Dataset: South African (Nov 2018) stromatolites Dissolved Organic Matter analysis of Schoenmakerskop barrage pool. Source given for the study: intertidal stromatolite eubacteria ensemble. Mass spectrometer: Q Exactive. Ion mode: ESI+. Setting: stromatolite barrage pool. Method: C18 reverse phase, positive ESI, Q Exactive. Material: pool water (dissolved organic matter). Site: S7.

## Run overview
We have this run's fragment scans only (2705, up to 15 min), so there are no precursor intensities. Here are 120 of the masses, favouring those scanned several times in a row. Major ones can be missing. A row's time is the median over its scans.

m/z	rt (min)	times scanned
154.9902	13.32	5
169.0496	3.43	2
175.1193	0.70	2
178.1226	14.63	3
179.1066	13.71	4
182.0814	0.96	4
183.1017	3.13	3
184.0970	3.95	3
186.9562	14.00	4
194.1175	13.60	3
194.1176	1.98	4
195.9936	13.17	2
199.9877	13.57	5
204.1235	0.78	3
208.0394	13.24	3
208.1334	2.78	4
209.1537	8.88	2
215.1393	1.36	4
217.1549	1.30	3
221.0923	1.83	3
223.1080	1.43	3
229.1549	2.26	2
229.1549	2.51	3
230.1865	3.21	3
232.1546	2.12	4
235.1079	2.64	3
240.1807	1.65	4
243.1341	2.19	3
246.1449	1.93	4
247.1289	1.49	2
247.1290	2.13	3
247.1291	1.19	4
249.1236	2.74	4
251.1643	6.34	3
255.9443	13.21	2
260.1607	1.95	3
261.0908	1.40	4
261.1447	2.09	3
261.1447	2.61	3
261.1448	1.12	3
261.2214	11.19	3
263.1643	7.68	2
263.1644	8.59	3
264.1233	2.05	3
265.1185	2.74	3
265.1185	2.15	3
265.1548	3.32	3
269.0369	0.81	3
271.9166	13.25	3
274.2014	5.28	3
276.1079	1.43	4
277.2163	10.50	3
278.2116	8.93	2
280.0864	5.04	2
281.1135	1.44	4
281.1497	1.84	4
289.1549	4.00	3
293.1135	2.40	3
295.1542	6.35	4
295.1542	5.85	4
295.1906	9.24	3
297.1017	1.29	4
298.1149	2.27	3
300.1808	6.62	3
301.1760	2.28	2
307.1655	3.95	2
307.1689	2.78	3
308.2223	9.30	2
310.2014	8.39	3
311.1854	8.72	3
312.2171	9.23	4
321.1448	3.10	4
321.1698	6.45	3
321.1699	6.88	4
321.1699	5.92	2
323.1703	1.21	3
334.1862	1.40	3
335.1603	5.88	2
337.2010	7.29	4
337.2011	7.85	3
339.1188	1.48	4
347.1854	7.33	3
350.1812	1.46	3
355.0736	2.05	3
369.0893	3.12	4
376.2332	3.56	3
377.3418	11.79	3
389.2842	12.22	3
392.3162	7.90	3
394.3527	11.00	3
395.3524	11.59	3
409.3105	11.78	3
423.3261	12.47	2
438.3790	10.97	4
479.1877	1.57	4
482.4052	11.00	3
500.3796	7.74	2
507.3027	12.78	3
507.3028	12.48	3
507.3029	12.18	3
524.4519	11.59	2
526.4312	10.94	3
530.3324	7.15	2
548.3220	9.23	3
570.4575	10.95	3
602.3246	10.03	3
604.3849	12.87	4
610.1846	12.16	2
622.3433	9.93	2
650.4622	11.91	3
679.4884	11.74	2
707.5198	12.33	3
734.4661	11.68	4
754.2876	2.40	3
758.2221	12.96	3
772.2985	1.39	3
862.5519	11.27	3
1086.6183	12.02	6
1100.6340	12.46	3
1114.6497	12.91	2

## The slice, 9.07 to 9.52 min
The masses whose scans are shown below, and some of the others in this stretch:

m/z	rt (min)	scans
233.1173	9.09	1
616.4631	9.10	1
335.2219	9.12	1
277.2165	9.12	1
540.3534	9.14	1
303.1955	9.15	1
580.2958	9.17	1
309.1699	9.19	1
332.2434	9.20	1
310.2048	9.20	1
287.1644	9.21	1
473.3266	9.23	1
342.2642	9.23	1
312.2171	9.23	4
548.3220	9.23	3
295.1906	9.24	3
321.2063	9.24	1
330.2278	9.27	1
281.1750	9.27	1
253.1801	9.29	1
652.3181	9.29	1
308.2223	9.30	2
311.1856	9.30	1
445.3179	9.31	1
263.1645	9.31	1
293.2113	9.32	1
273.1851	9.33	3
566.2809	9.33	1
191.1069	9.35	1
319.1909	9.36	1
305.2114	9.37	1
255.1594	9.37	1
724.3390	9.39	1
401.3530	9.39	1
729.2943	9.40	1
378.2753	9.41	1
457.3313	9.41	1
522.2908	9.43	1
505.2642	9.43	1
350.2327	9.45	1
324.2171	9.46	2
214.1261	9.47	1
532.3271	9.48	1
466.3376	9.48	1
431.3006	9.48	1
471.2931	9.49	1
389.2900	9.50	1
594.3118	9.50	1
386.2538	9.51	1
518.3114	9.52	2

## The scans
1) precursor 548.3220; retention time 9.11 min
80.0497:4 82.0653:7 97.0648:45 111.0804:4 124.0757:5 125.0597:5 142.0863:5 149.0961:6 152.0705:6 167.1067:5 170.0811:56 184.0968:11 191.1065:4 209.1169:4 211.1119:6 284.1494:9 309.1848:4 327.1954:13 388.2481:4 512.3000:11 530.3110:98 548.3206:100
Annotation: The ion is C30H46NO8+.
Peaks: 548.3206: precursor; 530.3110: C30H44NO7+ (loss of H2O); 512.3000: C30H42NO6+ (loss of 2 H2O); 388.2481: C23H34NO4+ (loss of C7H12O4); 327.1954: C21H27O3+; 309.1848: C21H25O2+; 284.1494: C14H22NO5+; 211.1119: C15H15O+; 209.1169: C12H17O3+; 184.0968: C9H14NO3+; 170.0811: C8H12NO3+; 167.1067: C10H15O2+; 152.0705: C8H10NO2+; 149.0961: C10H13O+; 142.0863: C7H12NO2+; 125.0597: C7H9O2+; 124.0757: C7H10NO+; 97.0648: C6H9O+; 82.0653: C5H8N+; 80.0497: C5H6N+

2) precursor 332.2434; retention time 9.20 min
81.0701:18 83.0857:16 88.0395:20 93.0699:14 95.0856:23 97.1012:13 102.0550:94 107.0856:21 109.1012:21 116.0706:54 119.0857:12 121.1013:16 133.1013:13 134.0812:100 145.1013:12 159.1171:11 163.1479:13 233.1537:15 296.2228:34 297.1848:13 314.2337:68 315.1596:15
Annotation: Ion C17H34NO5+, likely [M+H]+ of C17H33NO5; structure open. Likely class: Carboxylic acids and derivatives.
Peaks: 296.2228: C17H30NO3+ (loss of 2 H2O); 233.1537: C15H21O2+; 163.1479: C12H19+; 159.1171: C12H15+; 134.0812: C5H12NO3+ (loss of C12H22O2); 119.0857: C9H11+; 116.0706: C5H10NO2+; 109.1012: C8H13+; 107.0856: C8H11+; 102.0550: C4H8NO2+; 97.1012: C7H13+; 95.0856: C7H11+; 93.0699: C7H9+; 88.0395: C3H6NO2+; 83.0857: C6H11+; 81.0701: C6H9+

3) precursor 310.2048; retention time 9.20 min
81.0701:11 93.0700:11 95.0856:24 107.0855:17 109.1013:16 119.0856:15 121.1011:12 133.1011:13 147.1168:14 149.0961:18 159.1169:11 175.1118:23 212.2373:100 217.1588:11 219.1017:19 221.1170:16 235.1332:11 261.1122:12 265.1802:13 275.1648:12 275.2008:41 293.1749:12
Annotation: By mass alone: 159.1169 C12H15+, 147.1168 C11H15+, 119.0856 C9H11+, 109.1013 C8H13+, 107.0855 C8H11+, 95.0856 C7H11+, 93.0700 C7H9+, 81.0701 C6H9+. No confident formula. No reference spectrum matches.

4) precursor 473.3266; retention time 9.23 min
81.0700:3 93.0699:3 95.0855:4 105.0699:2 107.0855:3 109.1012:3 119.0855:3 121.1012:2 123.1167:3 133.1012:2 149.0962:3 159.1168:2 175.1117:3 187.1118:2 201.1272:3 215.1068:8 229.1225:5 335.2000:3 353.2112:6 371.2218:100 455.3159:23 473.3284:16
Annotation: Best ion formula, uncertain: C29H45O5+.
Peaks: 473.3284: precursor; 455.3159: C29H43O4+ (loss of H2O); 371.2218: C23H31O4+ (loss of C6H14O); 229.1225: C15H17O2+; 215.1068: C14H15O2+

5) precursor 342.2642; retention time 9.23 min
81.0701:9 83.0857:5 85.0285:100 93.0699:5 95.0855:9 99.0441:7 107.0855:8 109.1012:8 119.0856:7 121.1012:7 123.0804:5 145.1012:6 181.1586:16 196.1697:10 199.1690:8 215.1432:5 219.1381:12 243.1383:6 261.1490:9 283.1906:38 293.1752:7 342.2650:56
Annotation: The ion is C19H36NO4+.
Peaks: 342.2650: precursor; 283.1906: C16H27O4+ (loss of C3H9N); 199.1690: C12H23O2+ (loss of C7H13NO2); 196.1697: C12H22NO+ (loss of C7H14O3); 181.1586: C12H21O+ (loss of C7H15NO3); 119.0856: C9H11+; 109.1012: C8H13+; 107.0855: C8H11+; 99.0441: C5H7O2+; 95.0855: C7H11+; 93.0699: C7H9+; 85.0285: C4H5O2+; 83.0857: C6H11+; 81.0701: C6H9+

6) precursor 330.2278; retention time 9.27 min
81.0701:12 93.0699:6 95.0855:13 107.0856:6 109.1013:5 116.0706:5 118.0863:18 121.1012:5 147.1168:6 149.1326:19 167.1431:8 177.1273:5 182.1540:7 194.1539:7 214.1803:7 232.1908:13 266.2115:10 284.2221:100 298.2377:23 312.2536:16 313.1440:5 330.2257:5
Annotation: Ion C17H32NO5+, likely [M+H]+ of C17H31NO5; structure open. Likely class: Carboxylic acids and derivatives.
Peaks: 330.2257: precursor; 284.2221: C16H30NO3+ (loss of CH2O2); 266.2115: C16H28NO2+ (loss of CH2O2 + H2O); 232.1908: C12H26NO3+ (loss of C5H6O2); 214.1803: C12H24NO2+ (loss of C5H8O3); 194.1539: C12H20NO+ (loss of C5H12O4); 182.1540: C11H20NO+ (loss of C6H12O4); 177.1273: C12H17O+; 167.1431: C11H19O+ (loss of C6H13NO4); 149.1326: C11H17+ (loss of C6H15NO5); 147.1168: C11H15+; 118.0863: C5H12NO2+; 116.0706: C5H10NO2+; 109.1013: C8H13+; 107.0856: C8H11+; 95.0855: C7H11+; 93.0699: C7H9+; 81.0701: C6H9+

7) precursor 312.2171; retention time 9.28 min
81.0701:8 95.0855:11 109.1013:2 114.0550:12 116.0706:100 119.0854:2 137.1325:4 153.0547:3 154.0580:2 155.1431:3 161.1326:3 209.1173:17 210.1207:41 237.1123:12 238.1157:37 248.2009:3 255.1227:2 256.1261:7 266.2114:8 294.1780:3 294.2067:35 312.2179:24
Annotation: Elutes with scan 6, and the two masses fit one molecule, C17H31NO5, as [M+H]+ there and [M+H-H2O]+ here. The ion is then C17H30NO4+.
Peaks: 312.2179: precursor; 294.2067: C17H28NO3+ (loss of H2O); 266.2114: C16H28NO2+ (loss of CH2O2); 209.1173: C12H17O3+ (loss of C5H13NO); 137.1325: C10H17+ (loss of C7H13NO4); 116.0706: C5H10NO2+ (loss of C12H20O2); 114.0550: C5H8NO2+ (loss of C12H22O2); 95.0855: C7H11+; 81.0701: C6H9+

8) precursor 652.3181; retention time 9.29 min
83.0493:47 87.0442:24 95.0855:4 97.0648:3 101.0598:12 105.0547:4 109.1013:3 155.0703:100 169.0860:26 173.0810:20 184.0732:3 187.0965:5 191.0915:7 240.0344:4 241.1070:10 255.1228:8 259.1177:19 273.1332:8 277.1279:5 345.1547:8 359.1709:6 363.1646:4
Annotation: Ion C29H50NO15+, likely [M+NH4]+ of C29H46O15; structure open. Likely class: Carboxylic acids and derivatives.
Peaks: 359.1709: C17H27O8+; 345.1547: C16H25O8+; 277.1279: C12H21O7+; 273.1332: C13H21O6+; 259.1177: C12H19O6+; 255.1228: C13H19O5+; 241.1070: C12H17O5+; 191.0915: C8H15O5+; 187.0965: C9H15O4+; 173.0810: C8H13O4+; 169.0860: C9H13O3+; 155.0703: C8H11O3+; 101.0598: C5H9O2+; 87.0442: C4H7O2+; 83.0493: C5H7O+

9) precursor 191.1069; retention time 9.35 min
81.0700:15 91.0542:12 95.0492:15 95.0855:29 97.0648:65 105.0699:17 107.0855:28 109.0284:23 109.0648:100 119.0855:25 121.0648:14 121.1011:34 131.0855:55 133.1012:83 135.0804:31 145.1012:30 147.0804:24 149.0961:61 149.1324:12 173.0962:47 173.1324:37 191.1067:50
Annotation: The ion is C12H15O2+.
Peaks: 191.1067: precursor; 173.0962: C12H13O+ (loss of H2O); 149.0961: C10H13O+ (loss of C2H2O); 147.0804: C10H11O+ (loss of C2H4O); 135.0804: C9H11O+ (loss of C3H4O); 131.0855: C10H11+ (loss of C2H4O2); 121.0648: C8H9O+ (loss of C4H6O); 119.0855: C9H11+ (loss of C3H4O2); 109.0648: C7H9O+ (loss of C5H6O); 109.0284: C6H5O2+ (loss of C6H10); 107.0855: C8H11+ (loss of C4H4O2); 105.0699: C8H9+ (loss of C4H6O2); 97.0648: C6H9O+ (loss of C6H6O); 95.0855: C7H11+ (loss of C5H4O2); 95.0492: C6H7O+ (loss of C6H8O); 91.0542: C7H7+ (loss of C5H8O2); 81.0700: C6H9+ (loss of C6H6O2)

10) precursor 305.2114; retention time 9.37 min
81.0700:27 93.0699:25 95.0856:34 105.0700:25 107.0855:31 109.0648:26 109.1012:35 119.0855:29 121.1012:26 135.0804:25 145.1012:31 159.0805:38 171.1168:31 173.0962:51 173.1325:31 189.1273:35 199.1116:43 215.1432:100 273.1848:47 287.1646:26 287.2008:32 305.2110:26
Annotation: The ion is C19H29O3+.
Peaks: 305.2110: precursor; 287.2008: C19H27O2+ (loss of H2O); 273.1848: C18H25O2+ (loss of CH4O); 215.1432: C15H19O+ (loss of C4H10O2); 189.1273: C13H17O+ (loss of C6H12O2); 173.1325: C13H17+ (loss of C6H12O3); 173.0962: C12H13O+ (loss of C7H16O2); 171.1168: C13H15+ (loss of C6H14O3); 159.0805: C11H11O+ (loss of C8H18O2); 135.0804: C9H11O+ (loss of C10H18O2); 119.0855: C9H11+ (loss of C10H18O3); 109.1012: C8H13+ (loss of C11H16O3); 109.0648: C7H9O+ (loss of C12H20O2); 107.0855: C8H11+ (loss of C11H18O3); 105.0700: C8H9+; 95.0856: C7H11+; 93.0699: C7H9+; 81.0700: C6H9+

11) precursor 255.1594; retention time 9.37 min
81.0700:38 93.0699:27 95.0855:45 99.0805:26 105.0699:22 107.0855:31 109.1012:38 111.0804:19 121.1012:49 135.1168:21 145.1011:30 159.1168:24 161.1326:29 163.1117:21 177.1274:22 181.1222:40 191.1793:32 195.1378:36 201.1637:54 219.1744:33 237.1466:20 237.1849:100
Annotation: The ion is C14H23O4+.
Peaks: 195.1378: C12H19O2+ (loss of C2H4O2); 181.1222: C11H17O2+ (loss of C3H6O2); 177.1274: C12H17O+ (loss of C2H6O3); 163.1117: C11H15O+ (loss of C3H8O3); 161.1326: C12H17+ (loss of C2H6O4); 159.1168: C12H15+; 135.1168: C10H15+ (loss of C4H8O4); 111.0804: C7H11O+ (loss of C7H12O3); 109.1012: C8H13+ (loss of C6H10O4); 107.0855: C8H11+ (loss of C6H12O4); 105.0699: C8H9+ (loss of C6H14O4); 99.0805: C6H11O+ (loss of C8H12O3); 95.0855: C7H11+ (loss of C7H12O4); 93.0699: C7H9+ (loss of C7H14O4); 81.0700: C6H9+ (loss of C8H14O4)

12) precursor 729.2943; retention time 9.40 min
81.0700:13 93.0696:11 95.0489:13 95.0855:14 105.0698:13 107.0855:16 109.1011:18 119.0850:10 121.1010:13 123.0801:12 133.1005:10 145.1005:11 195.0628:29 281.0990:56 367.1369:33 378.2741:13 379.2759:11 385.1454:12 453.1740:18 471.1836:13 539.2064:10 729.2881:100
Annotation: By mass alone: 119.0850 C9H11+, 109.1011 C8H13+, 107.0855 C8H11+, 105.0698 C8H9+, 95.0855 C7H11+, 95.0489 C6H7O+, 93.0696 C7H9+, 81.0700 C6H9+. No confident formula. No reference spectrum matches.

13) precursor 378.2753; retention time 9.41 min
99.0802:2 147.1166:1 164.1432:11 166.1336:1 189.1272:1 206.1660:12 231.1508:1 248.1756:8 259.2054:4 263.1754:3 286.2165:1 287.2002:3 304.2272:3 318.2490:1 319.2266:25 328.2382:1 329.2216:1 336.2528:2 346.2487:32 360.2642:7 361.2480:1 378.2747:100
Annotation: The ion is C21H36N3O3+.
Peaks: 378.2747: precursor; 360.2642: C21H34N3O2+ (loss of H2O); 346.2487: C20H32N3O2+ (loss of CH4O); 336.2528: C20H34NO3+ (loss of CH2N2); 329.2216: C20H29N2O2+; 328.2382: C20H30N3O+; 319.2266: C20H31O3+ (loss of CH5N3); 304.2272: C19H30NO2+ (loss of C2H6N2O); 287.2002: C19H27O2+ (loss of C2H9N3O); 263.1754: C15H23N2O2+ (loss of C6H13NO); 259.2054: C18H27O+ (loss of C3H9N3O2); 248.1756: C14H22N3O+ (loss of C7H14O2); 206.1660: C12H20N3+ (loss of C9H16O3); 189.1272: C13H17O+ (loss of C8H19N3O2); 164.1432: C11H18N+; 99.0802: C6H11O+

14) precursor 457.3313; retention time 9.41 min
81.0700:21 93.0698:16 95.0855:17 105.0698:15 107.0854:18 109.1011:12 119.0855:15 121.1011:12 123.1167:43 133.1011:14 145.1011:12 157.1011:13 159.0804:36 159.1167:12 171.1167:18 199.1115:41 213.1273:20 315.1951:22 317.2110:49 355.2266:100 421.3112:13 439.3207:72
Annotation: The ion is C29H45O4+.
Peaks: 439.3207: C29H43O3+ (loss of H2O); 421.3112: C29H41O2+ (loss of 2 H2O); 355.2266: C23H31O3+ (loss of C6H14O); 317.2110: C20H29O3+ (loss of C9H16O); 315.1951: C20H27O3+ (loss of C9H18O); 213.1273: C15H17O+; 199.1115: C14H15O+; 171.1167: C13H15+; 159.1167: C12H15+; 159.0804: C11H11O+; 157.1011: C12H13+; 123.1167: C9H15+; 119.0855: C9H11+; 109.1011: C8H13+; 107.0854: C8H11+; 105.0698: C8H9+; 95.0855: C7H11+; 93.0698: C7H9+; 81.0700: C6H9+

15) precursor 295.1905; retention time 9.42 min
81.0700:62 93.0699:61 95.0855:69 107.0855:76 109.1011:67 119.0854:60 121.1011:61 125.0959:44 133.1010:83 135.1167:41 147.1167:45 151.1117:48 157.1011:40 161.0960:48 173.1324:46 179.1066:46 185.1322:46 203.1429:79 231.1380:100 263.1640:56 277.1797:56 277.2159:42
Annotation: Ion C17H27O4+, likely [M+H]+ of C17H26O4; structure open.
Peaks: 277.1797: C17H25O3+ (loss of H2O); 263.1640: C16H23O3+ (loss of CH4O); 231.1380: C15H19O2+; 203.1429: C14H19O+ (loss of C3H8O3); 185.1322: C14H17+; 179.1066: C11H15O2+ (loss of C6H12O2); 173.1324: C13H17+ (loss of C4H10O4); 161.0960: C11H13O+ (loss of C6H14O3); 157.1011: C12H13+; 151.1117: C10H15O+ (loss of C7H12O3); 147.1167: C11H15+ (loss of C6H12O4); 135.1167: C10H15+ (loss of C7H12O4); 125.0959: C8H13O+ (loss of C9H14O3); 119.0854: C9H11+ (loss of C8H16O4); 109.1011: C8H13+ (loss of C9H14O4); 107.0855: C8H11+ (loss of C9H16O4); 95.0855: C7H11+; 93.0699: C7H9+; 81.0700: C6H9+

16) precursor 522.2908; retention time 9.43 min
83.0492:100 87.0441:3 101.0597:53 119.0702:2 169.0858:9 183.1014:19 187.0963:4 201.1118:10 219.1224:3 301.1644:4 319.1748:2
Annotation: Ion C24H44NO11+, likely [M+NH4]+ of C24H40O11; structure open. Likely class: Carboxylic acids and derivatives.
Peaks: 201.1118: C10H17O4+; 187.0963: C9H15O4+; 183.1014: C10H15O3+; 169.0858: C9H13O3+; 101.0597: C5H9O2+; 83.0492: C5H7O+

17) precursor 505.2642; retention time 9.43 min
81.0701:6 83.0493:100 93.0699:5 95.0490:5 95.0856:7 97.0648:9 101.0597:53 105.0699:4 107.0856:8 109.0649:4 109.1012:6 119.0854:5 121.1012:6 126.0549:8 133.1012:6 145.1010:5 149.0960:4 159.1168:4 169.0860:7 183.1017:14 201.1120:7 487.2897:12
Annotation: Appears at about the same time as scan 16, and the two masses fit one molecule, C24H40O11, as [M+NH4]+ there and [M+H]+ here. So this ion is probably C24H41O11+.
Peaks: 201.1120: C10H17O4+; 183.1017: C10H15O3+; 169.0860: C9H13O3+; 119.0854: C9H11+; 109.1012: C8H13+; 109.0649: C7H9O+; 107.0856: C8H11+; 101.0597: C5H9O2+; 97.0648: C6H9O+; 95.0856: C7H11+; 95.0490: C6H7O+; 93.0699: C7H9+; 83.0493: C5H7O+; 81.0701: C6H9+

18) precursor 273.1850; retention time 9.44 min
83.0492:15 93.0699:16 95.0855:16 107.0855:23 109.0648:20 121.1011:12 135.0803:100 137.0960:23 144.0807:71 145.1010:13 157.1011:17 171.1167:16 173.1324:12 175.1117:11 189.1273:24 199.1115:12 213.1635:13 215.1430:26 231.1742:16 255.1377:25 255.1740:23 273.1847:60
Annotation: The ion is C18H25O2+.
Peaks: 273.1847: precursor; 255.1740: C18H23O+ (loss of H2O); 231.1742: C16H23O+ (loss of C2H2O); 215.1430: C15H19O+ (loss of C3H6O); 213.1635: C16H21+ (loss of C2H4O2); 199.1115: C14H15O+ (loss of C4H10O); 189.1273: C13H17O+ (loss of C5H8O); 175.1117: C12H15O+ (loss of C6H10O); 173.1324: C13H17+ (loss of C5H8O2); 171.1167: C13H15+ (loss of C5H10O2); 157.1011: C12H13+ (loss of C6H12O2); 137.0960: C9H13O+ (loss of C9H12O); 135.0803: C9H11O+ (loss of C9H14O); 109.0648: C7H9O+ (loss of C11H16O); 107.0855: C8H11+ (loss of C10H14O2); 95.0855: C7H11+ (loss of C11H14O2); 93.0699: C7H9+ (loss of C11H16O2); 83.0492: C5H7O+ (loss of C13H18O)

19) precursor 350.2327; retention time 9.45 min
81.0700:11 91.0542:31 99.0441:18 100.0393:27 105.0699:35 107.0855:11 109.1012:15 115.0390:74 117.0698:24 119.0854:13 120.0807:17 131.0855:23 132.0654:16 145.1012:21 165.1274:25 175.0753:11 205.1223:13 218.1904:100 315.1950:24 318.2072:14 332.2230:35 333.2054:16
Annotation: The ion is C20H32NO4+.
Peaks: 333.2054: C20H29O4+ (loss of NH3); 332.2230: C20H30NO3+ (loss of H2O); 318.2072: C19H28NO3+ (loss of CH4O); 315.1950: C20H27O3+ (loss of H2O + NH3); 218.1904: C15H24N+ (loss of C5H8O4); 205.1223: C13H17O2+ (loss of C7H15NO2); 175.0753: C11H11O2+ (loss of C9H21NO2); 165.1274: C11H17O+ (loss of C9H15NO3); 132.0654: C5H10NO3+; 131.0855: C10H11+; 120.0807: C8H10N+; 119.0854: C9H11+; 117.0698: C9H9+; 115.0390: C5H7O3+; 109.1012: C8H13+; 107.0855: C8H11+; 105.0699: C8H9+; 100.0393: C4H6NO2+; 99.0441: C5H7O2+; 91.0542: C7H7+; 81.0700: C6H9+

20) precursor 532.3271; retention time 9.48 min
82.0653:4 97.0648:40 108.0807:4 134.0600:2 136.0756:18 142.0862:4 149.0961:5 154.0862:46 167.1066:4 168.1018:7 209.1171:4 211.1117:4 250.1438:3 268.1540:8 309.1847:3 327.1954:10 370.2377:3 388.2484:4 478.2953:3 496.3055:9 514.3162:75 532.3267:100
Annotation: Ion C30H46NO7+, likely [M+H]+ of C30H45NO7; structure open.
Peaks: 532.3267: precursor; 514.3162: C30H44NO6+ (loss of H2O); 496.3055: C30H42NO5+ (loss of 2 H2O); 388.2484: C23H34NO4+ (loss of C7H12O3); 327.1954: C21H27O3+; 309.1847: C21H25O2+; 268.1540: C14H22NO4+; 211.1117: C15H15O+; 209.1171: C12H17O3+; 168.1018: C9H14NO2+; 167.1066: C10H15O2+; 154.0862: C8H12NO2+; 149.0961: C10H13O+; 142.0862: C7H12NO2+; 136.0756: C8H10NO+; 108.0807: C7H10N+; 97.0648: C6H9O+; 82.0653: C5H8N+

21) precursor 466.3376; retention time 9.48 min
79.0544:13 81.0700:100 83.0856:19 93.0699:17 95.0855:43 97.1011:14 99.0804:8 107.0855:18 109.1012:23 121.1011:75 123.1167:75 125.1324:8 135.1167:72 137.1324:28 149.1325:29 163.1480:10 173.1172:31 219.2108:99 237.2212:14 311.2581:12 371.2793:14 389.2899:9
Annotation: Best ion formula, uncertain: C23H48NO8+.
Peaks: 389.2899: C21H41O6+ (loss of C2H7NO2); 371.2793: C21H39O5+; 237.2212: C16H29O+; 219.2108: C16H27+; 173.1172: C9H17O3+; 163.1480: C12H19+; 149.1325: C11H17+; 137.1324: C10H17+; 135.1167: C10H15+; 125.1324: C9H17+; 123.1167: C9H15+; 109.1012: C8H13+; 107.0855: C8H11+; 99.0804: C6H11O+; 97.1011: C7H13+; 95.0855: C7H11+; 93.0699: C7H9+; 83.0856: C6H11+; 81.0700: C6H9+; 79.0544: C6H7+

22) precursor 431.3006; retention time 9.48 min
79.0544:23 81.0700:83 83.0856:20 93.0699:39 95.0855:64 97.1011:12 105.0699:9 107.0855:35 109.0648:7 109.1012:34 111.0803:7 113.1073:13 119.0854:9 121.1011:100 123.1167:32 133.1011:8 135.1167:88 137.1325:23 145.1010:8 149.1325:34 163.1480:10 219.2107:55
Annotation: Formula candidates: C23H43O7+, score 0.86. If right, neutral C23H42O7, [M+H]+. Assuming C23H43O7+: assigned product ions: 219.2107 C16H27+, 163.1480 C12H19+, 149.1325 C11H17+, 137.1325 C10H17+, 135.1167 C10H15+, 123.1167 C9H15+, 119.0854 C9H11+, 111.0803 C7H11O+, 109.1012 C8H13+, 109.0648 C7H9O+, 107.0855 C8H11+, 105.0699 C8H9+, 97.1011 C7H13+, 95.0855 C7H11+, 93.0699 C7H9+, 83.0856 C6H11+, 81.0700 C6H9+, 79.0544 C6H7+. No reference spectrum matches.

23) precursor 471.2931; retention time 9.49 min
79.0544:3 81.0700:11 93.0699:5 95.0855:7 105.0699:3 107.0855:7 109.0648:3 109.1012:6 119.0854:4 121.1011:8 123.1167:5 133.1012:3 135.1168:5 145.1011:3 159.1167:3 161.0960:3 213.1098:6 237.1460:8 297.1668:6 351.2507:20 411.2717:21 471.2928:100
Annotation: Best ion formula, uncertain: C23H44NaO8+. This ion alone may not settle the call.
Peaks: 471.2928: precursor; 411.2717: C21H40NaO6+ (loss of C2H4O2); 351.2507: C19H36NaO4+ (loss of C4H8O4); 297.1668: C14H26NaO5+ (loss of C9H18O3); 237.1460: C12H22NaO3+; 213.1098: C9H18NaO4+; 161.0960: C11H13O+; 159.1167: C12H15+; 135.1168: C10H15+; 123.1167: C9H15+; 119.0854: C9H11+; 109.1012: C8H13+; 109.0648: C7H9O+; 107.0855: C8H11+; 105.0699: C8H9+; 95.0855: C7H11+; 93.0699: C7H9+; 81.0700: C6H9+; 79.0544: C6H7+

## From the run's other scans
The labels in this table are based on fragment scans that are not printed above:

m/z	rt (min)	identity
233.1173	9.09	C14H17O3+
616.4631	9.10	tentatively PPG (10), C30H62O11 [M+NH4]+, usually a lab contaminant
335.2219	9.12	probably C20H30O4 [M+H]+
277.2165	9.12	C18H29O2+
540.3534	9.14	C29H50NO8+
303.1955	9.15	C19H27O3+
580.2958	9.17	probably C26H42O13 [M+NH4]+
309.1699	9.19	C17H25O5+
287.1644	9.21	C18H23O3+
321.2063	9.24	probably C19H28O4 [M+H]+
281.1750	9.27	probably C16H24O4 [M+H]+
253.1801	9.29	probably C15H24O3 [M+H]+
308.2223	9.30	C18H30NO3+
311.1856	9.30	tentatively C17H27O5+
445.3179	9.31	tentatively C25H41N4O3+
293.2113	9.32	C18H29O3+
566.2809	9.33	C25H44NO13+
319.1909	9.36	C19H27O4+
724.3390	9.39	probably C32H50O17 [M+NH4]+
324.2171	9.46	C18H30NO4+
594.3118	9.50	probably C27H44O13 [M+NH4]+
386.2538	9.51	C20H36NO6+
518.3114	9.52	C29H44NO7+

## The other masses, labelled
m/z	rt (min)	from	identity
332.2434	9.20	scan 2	probably C17H33NO5 [M+H]+
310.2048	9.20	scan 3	no label
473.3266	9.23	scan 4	tentatively C29H45O5+
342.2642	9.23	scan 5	C19H36NO4+
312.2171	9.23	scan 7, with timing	probably [M+NH4]+ of the molecule that gives 295.1906 (C17H26O4)
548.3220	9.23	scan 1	C30H46NO8+
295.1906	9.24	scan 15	probably C17H26O4 [M+H]+
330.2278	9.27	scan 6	probably C17H31NO5 [M+H]+
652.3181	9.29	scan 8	probably C29H46O15 [M+NH4]+
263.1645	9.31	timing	probably [M+H-H2O]+ of the molecule that gives 281.1750 (C16H24O4)
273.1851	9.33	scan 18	C18H25O2+
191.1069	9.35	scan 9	C12H15O2+
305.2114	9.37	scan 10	C19H29O3+
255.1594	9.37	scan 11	C14H23O4+
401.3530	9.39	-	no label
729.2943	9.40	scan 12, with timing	probably [M+Na]+ of the molecule that gives 724.3390 (C32H50O17)
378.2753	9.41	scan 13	C21H36N3O3+
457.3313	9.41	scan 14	C29H45O4+
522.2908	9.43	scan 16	probably C24H40O11 [M+NH4]+
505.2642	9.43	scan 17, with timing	probably [M+H]+ of the molecule that gives 522.2908 (C24H40O11)
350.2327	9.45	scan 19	C20H32NO4+
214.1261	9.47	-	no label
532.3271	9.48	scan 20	probably C30H45NO7 [M+H]+
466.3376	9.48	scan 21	tentatively C23H48NO8+
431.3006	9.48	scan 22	no label
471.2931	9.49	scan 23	tentatively C23H44NaO8+
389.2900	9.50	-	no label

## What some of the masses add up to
- At 9.24 min, 2 masses probably come from one molecule, C17H26O4: 295.1906 [M+H]+ and 312.2171 [M+NH4]+.
- At 9.27 min, 2 masses probably come from one molecule, C16H24O4: 281.1750 [M+H]+ and 263.1645 [M+H-H2O]+.
- At 9.39 min, 2 masses probably come from one molecule, C32H50O17: 724.3390 [M+NH4]+ and 729.2943 [M+Na]+.
- At 9.43 min, 2 masses probably come from one molecule, C24H40O11: 522.2908 [M+NH4]+ and 505.2642 [M+H]+.